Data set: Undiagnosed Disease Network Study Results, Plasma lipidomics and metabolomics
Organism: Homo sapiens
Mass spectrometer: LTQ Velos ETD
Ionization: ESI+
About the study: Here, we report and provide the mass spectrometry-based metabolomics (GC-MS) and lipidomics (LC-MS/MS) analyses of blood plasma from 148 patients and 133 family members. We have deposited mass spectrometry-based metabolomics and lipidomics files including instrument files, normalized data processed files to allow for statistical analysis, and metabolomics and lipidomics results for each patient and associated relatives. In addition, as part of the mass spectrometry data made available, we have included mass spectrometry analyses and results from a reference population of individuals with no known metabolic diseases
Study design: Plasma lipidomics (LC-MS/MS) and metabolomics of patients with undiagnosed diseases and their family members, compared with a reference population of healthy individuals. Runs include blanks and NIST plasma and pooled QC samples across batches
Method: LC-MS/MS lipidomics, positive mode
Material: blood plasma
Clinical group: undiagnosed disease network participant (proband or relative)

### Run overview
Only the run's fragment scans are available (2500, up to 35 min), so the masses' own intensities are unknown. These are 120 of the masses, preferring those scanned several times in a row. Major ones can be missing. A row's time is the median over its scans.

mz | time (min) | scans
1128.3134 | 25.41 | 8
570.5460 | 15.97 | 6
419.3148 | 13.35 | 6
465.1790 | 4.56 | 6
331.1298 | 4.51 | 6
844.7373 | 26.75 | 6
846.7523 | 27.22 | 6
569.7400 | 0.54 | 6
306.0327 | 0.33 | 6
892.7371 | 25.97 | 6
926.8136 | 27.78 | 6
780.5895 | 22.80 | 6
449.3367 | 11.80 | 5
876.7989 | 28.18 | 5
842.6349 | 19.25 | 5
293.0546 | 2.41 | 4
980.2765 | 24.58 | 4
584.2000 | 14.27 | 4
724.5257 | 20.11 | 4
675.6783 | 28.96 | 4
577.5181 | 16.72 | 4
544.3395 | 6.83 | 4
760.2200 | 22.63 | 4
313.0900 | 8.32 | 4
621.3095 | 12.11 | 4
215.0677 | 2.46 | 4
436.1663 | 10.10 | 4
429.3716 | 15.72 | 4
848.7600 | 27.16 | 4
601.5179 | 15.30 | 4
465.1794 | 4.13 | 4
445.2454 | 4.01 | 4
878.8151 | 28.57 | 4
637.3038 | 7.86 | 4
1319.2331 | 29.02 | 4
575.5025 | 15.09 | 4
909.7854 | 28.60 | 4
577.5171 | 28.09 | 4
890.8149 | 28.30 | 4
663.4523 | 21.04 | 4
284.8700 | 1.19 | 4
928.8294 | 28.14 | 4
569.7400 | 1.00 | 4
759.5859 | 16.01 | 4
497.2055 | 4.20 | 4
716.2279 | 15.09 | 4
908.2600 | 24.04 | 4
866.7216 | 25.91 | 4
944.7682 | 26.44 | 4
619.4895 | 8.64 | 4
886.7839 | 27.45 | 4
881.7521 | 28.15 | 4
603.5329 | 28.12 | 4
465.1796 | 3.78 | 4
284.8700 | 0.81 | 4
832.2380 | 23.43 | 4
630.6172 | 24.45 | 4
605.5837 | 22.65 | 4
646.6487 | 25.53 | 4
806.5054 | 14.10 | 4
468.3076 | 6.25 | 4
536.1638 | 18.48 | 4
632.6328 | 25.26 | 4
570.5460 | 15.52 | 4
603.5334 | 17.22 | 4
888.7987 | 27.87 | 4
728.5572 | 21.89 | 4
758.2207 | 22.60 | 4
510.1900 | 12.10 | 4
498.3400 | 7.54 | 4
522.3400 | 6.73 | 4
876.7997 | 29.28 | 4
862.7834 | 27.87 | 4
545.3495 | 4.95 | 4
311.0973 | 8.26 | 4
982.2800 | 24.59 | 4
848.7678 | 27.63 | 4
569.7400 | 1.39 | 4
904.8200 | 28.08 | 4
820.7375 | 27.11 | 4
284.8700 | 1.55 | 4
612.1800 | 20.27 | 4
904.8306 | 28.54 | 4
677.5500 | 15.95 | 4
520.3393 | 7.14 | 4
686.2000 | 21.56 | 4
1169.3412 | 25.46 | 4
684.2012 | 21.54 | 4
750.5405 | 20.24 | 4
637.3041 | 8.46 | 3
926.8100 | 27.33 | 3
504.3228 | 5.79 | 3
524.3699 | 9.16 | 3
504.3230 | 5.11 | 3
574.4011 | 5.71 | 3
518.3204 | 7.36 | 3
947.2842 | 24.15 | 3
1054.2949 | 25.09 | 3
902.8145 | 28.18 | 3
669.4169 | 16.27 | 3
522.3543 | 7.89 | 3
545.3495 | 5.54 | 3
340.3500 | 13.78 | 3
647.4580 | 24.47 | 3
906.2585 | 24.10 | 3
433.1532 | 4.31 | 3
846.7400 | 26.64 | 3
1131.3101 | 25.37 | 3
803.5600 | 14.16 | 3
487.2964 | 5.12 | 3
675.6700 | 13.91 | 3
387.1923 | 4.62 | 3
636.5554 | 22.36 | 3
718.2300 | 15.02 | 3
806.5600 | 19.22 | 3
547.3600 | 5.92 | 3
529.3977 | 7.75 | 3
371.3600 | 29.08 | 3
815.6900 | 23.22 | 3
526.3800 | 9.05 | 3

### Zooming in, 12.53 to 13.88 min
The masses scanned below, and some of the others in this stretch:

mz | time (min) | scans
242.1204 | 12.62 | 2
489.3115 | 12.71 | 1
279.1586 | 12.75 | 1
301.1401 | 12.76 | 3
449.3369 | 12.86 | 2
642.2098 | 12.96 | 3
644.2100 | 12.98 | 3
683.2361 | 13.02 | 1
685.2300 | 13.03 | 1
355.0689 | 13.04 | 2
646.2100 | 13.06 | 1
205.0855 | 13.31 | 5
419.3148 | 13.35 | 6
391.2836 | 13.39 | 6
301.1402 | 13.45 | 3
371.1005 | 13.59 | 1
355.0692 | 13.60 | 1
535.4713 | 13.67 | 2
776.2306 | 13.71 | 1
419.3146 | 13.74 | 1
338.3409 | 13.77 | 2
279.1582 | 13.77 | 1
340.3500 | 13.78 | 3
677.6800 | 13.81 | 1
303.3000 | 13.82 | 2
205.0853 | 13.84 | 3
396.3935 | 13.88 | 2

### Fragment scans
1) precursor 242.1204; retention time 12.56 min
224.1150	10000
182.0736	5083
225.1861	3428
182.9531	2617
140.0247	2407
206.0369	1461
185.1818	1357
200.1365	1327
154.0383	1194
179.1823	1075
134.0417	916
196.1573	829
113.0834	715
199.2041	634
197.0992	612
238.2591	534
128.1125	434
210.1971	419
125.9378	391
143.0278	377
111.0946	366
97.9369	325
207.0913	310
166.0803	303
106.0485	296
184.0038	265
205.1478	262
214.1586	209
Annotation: Tentative composition C12H20NO2S+. A better scan would help confirm this. Some main peaks are unassigned, so the spectrum may be mixed.

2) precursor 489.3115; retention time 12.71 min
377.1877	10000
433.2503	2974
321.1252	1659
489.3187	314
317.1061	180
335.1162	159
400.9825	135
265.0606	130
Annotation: C29H46O4P+; most likely C29H45O4P as [M+H]+. No structure assigned. (p = 0.92).
Possible structures for C29H45O4P [M+H]+ (probability):
bis(2,4-ditert-butylphenyl) methyl phosphate, COP(=O)(Oc1ccc(C(C)(C)C)cc1C(C)(C)C)Oc1ccc(C(C)(C)C)cc1C(C)(C)C (37%)
something else (63%)
Assigned peaks:
321.1252 = C17H22O4P+
377.1877 = C21H30O4P+
433.2503 = C25H38O4P+ loss of C4H8

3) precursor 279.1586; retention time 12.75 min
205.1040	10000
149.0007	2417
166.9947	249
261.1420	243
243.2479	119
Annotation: The ion is C16H23O4+. A better scan would help confirm this. Some main peaks are unassigned, so the spectrum may be mixed.

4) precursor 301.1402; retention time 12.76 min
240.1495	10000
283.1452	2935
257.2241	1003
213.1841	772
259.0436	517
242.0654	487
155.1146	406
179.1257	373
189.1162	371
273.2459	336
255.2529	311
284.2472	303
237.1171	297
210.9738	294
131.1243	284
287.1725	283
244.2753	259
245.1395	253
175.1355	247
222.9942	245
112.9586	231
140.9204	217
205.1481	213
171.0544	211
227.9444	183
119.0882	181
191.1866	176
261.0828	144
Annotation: Tentative composition C16H22NaO4+.

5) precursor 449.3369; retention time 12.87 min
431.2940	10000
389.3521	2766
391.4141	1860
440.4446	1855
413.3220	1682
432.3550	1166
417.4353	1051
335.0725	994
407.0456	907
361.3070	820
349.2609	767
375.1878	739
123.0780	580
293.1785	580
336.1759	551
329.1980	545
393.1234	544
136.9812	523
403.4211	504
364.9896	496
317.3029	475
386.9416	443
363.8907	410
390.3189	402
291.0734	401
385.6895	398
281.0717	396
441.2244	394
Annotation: Tentative composition C26H45N2O4+. A better scan would help confirm this. Some main peaks are unassigned, so the spectrum may be mixed.

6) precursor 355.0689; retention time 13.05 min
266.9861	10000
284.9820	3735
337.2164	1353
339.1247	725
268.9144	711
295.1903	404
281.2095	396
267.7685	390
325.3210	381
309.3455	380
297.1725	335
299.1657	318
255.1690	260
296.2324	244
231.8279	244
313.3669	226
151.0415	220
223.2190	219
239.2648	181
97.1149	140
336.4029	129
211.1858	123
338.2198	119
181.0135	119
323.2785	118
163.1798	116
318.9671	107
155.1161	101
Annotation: Likely siloxane background ion. A better scan would help confirm this. (p = 0.93)

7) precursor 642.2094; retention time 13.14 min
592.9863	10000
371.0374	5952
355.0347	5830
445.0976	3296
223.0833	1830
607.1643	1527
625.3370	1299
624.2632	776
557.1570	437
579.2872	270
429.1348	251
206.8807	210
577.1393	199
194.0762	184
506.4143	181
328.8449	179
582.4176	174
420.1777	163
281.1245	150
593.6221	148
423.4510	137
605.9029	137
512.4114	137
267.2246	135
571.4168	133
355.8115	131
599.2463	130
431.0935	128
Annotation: Likely siloxane background ion. A better scan would help confirm this. (p = 0.93)

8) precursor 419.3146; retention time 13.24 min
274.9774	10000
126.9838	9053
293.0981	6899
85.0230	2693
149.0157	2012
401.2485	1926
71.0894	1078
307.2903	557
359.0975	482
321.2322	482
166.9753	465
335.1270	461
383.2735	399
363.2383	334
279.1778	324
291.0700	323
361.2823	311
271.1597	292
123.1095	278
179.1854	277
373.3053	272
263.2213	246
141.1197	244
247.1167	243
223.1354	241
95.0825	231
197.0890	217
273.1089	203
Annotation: The ion is C26H43O4+. A better scan would help confirm this. Some main peaks are unassigned, so the spectrum may be mixed.

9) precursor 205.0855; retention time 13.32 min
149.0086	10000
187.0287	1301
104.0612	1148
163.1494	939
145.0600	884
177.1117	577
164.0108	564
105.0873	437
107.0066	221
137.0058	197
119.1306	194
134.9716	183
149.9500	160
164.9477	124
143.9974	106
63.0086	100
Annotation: Tentative composition C12H13O3+. A better scan would help confirm this. Some main peaks are unassigned, so the spectrum may be mixed.

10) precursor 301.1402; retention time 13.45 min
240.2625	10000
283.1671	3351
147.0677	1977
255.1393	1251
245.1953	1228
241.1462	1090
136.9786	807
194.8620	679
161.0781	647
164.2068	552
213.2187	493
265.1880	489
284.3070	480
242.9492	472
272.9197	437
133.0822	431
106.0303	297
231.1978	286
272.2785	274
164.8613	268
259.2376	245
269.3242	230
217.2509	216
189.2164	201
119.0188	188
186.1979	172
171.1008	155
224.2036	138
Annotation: The ion is C16H22NaO4+. Another ion of the same compound would help confirm this.

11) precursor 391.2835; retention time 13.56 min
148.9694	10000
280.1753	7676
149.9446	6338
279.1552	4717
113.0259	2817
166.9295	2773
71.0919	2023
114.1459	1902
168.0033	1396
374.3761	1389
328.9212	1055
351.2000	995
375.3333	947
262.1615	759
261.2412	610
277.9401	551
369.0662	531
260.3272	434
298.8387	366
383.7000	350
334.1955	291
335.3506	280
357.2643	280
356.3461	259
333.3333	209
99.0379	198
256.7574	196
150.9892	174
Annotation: Tentative composition C24H39O4+. A better scan would help confirm this. Some main peaks are unassigned, so the spectrum may be mixed.

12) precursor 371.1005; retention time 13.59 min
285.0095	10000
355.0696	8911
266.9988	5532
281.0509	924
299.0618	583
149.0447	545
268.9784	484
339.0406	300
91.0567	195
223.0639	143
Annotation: Likely siloxane background ion. A better scan would help confirm this. (p = 0.93)

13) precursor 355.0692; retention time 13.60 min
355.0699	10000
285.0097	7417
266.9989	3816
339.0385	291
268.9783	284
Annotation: Likely siloxane background ion. (p = 0.95)

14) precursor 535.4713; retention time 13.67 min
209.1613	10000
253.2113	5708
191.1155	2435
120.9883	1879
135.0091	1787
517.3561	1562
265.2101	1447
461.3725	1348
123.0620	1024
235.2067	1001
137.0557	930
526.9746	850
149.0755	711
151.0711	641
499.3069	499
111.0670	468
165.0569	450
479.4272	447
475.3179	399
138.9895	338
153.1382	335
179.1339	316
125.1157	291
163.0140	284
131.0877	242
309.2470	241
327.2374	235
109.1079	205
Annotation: Tentative composition C34H63O4+. A better scan would help confirm this. Some main peaks are unassigned, so the spectrum may be mixed.

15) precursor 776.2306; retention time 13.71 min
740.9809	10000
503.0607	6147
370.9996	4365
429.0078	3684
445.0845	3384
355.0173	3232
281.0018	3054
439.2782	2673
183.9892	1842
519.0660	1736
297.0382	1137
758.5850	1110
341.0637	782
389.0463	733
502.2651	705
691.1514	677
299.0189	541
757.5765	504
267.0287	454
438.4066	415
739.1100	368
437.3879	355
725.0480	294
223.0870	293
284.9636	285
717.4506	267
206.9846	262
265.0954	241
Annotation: Likely siloxane background ion. A better scan would help confirm this. (p = 0.93)

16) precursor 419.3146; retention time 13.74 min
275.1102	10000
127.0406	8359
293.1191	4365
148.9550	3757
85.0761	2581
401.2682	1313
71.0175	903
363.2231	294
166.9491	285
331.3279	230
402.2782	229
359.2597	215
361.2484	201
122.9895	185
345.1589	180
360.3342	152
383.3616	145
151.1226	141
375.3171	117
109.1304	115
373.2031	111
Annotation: The ion is C26H43O4+. A better scan would help confirm this. Some main peaks are unassigned, so the spectrum may be mixed.

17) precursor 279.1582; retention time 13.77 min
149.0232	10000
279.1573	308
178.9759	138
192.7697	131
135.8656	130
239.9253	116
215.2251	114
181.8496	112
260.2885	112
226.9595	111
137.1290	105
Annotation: C16H23O4+; most likely C16H22O4 as [M+H]+. No structure assigned. (p = 0.95). Likely class: Benzene and substituted derivatives.
Assigned peaks:
149.0232 = C8H5O3+
279.1573 = C16H23O4+ (precursor)

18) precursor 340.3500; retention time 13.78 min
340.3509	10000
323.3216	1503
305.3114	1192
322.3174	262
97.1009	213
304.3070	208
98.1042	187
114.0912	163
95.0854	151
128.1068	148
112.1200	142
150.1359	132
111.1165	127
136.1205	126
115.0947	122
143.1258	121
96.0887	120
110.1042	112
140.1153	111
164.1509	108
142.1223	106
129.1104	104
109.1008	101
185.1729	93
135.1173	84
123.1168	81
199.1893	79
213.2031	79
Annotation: Small ions: 135.1173 C10H15+, 128.1068 C7H14NO+, 123.1168 C9H15+, 114.0912 C6H12NO+, 111.1165 C8H15+, 109.1008 C8H13+, 97.1009 C7H13+, 95.0854 C7H11+. No confident formula. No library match.

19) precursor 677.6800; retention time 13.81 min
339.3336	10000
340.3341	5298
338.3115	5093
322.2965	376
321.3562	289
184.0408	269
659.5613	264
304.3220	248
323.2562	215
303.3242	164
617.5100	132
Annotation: Tentative composition C44H87N2O2+. The selected precursor is its M+2 isotope peak.

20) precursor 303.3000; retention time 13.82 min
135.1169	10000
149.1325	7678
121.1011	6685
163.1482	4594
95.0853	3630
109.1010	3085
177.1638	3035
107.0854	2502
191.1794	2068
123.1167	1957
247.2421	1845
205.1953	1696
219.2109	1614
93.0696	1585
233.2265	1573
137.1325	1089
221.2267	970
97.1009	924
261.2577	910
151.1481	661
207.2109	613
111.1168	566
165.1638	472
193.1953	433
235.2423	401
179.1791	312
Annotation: Small ions: 97.1009 C7H13+, 95.0853 C7H11+, 93.0696 C7H9+. Formula candidates: C17H39N2O2+, score 0.27. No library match.

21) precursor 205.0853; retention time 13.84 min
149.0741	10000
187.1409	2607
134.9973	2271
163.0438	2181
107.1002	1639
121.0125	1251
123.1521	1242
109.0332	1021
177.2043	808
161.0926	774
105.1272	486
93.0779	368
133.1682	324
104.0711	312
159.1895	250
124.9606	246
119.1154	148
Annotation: The ion is C12H13O3+. A better scan would help confirm this. Some main peaks are unassigned, so the spectrum may be mixed.

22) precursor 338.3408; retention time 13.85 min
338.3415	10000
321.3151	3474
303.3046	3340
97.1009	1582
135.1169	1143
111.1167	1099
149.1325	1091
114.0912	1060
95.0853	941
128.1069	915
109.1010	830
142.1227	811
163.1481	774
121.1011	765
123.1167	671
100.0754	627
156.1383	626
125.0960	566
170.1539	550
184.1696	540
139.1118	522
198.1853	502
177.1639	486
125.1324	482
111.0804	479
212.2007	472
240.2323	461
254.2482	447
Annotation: FA 22:1 amide, C22H43NO, [M+H]+ (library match). Double-bond position and branching are not determined. (fatty acid amide).
Assigned peaks:
97.1009 = C7H13+
109.1010 = C8H13+
111.1167 = C8H15+
114.0912 = C6H12NO+
121.1011 = C9H13+
123.1167 = C9H15+
125.1324 = C9H17+
128.1069 = C7H14NO+
135.1169 = C10H15+
139.1118 = C9H15O+
142.1227 = C8H16NO+
149.1325 = C11H17+
156.1383 = C9H18NO+
163.1481 = C12H19+
170.1539 = C10H20NO+
177.1639 = C13H21+
184.1696 = C11H22NO+
198.1853 = C12H24NO+
212.2007 = C13H26NO+
240.2323 = C15H30NO+ loss of C7H14
254.2482 = C16H32NO+ loss of C6H12
303.3046 = C22H39+ loss of H2O + NH3
321.3151 = C22H41O+ loss of NH3
338.3415 = C22H44NO+ (precursor)

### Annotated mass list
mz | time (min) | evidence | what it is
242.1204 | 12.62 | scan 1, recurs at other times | tentatively C12H20NO2S+ (the spectrum may be mixed) (perhaps background, or a peak's tail)
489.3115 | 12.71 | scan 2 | probably C29H45O4P [M+H]+
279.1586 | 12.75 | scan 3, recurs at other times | probably C16H23O4+ (the spectrum may be mixed) (perhaps background, or a peak's tail)
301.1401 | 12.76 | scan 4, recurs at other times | tentatively C16H22NaO4+ (perhaps background, or a peak's tail)
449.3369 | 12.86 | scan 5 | tentatively C26H45N2O4+ (the spectrum may be mixed)
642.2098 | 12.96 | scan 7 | probably a siloxane background ion
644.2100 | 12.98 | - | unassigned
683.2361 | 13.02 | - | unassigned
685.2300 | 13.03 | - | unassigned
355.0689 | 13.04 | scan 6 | probably a siloxane background ion
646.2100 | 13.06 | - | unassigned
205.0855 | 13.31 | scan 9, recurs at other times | tentatively C12H13O3+ (the spectrum may be mixed) (perhaps background, or a peak's tail)
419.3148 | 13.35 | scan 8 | probably C26H43O4+ (the spectrum may be mixed)
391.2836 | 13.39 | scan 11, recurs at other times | tentatively C24H39O4+ (the spectrum may be mixed) (perhaps background, or a peak's tail)
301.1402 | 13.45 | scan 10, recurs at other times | probably C16H22NaO4+ (perhaps background, or a peak's tail)
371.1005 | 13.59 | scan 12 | probably a siloxane background ion
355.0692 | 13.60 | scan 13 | probably a siloxane background ion
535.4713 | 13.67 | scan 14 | tentatively C34H63O4+ (the spectrum may be mixed)
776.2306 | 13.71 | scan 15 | probably a siloxane background ion
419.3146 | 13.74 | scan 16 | probably C26H43O4+ (the spectrum may be mixed)
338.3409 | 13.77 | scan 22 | putatively FA 22:1 amide, C22H43NO [M+H]+, usually a lab contaminant
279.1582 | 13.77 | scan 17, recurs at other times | probably C16H22O4 [M+H]+ (perhaps background, or a peak's tail)
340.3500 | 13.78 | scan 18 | unassigned
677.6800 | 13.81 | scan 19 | perhaps an isotope peak of C44H87N2O2+
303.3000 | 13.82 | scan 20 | unassigned
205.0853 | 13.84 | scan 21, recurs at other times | probably C12H13O3+ (the spectrum may be mixed) (perhaps background, or a peak's tail)
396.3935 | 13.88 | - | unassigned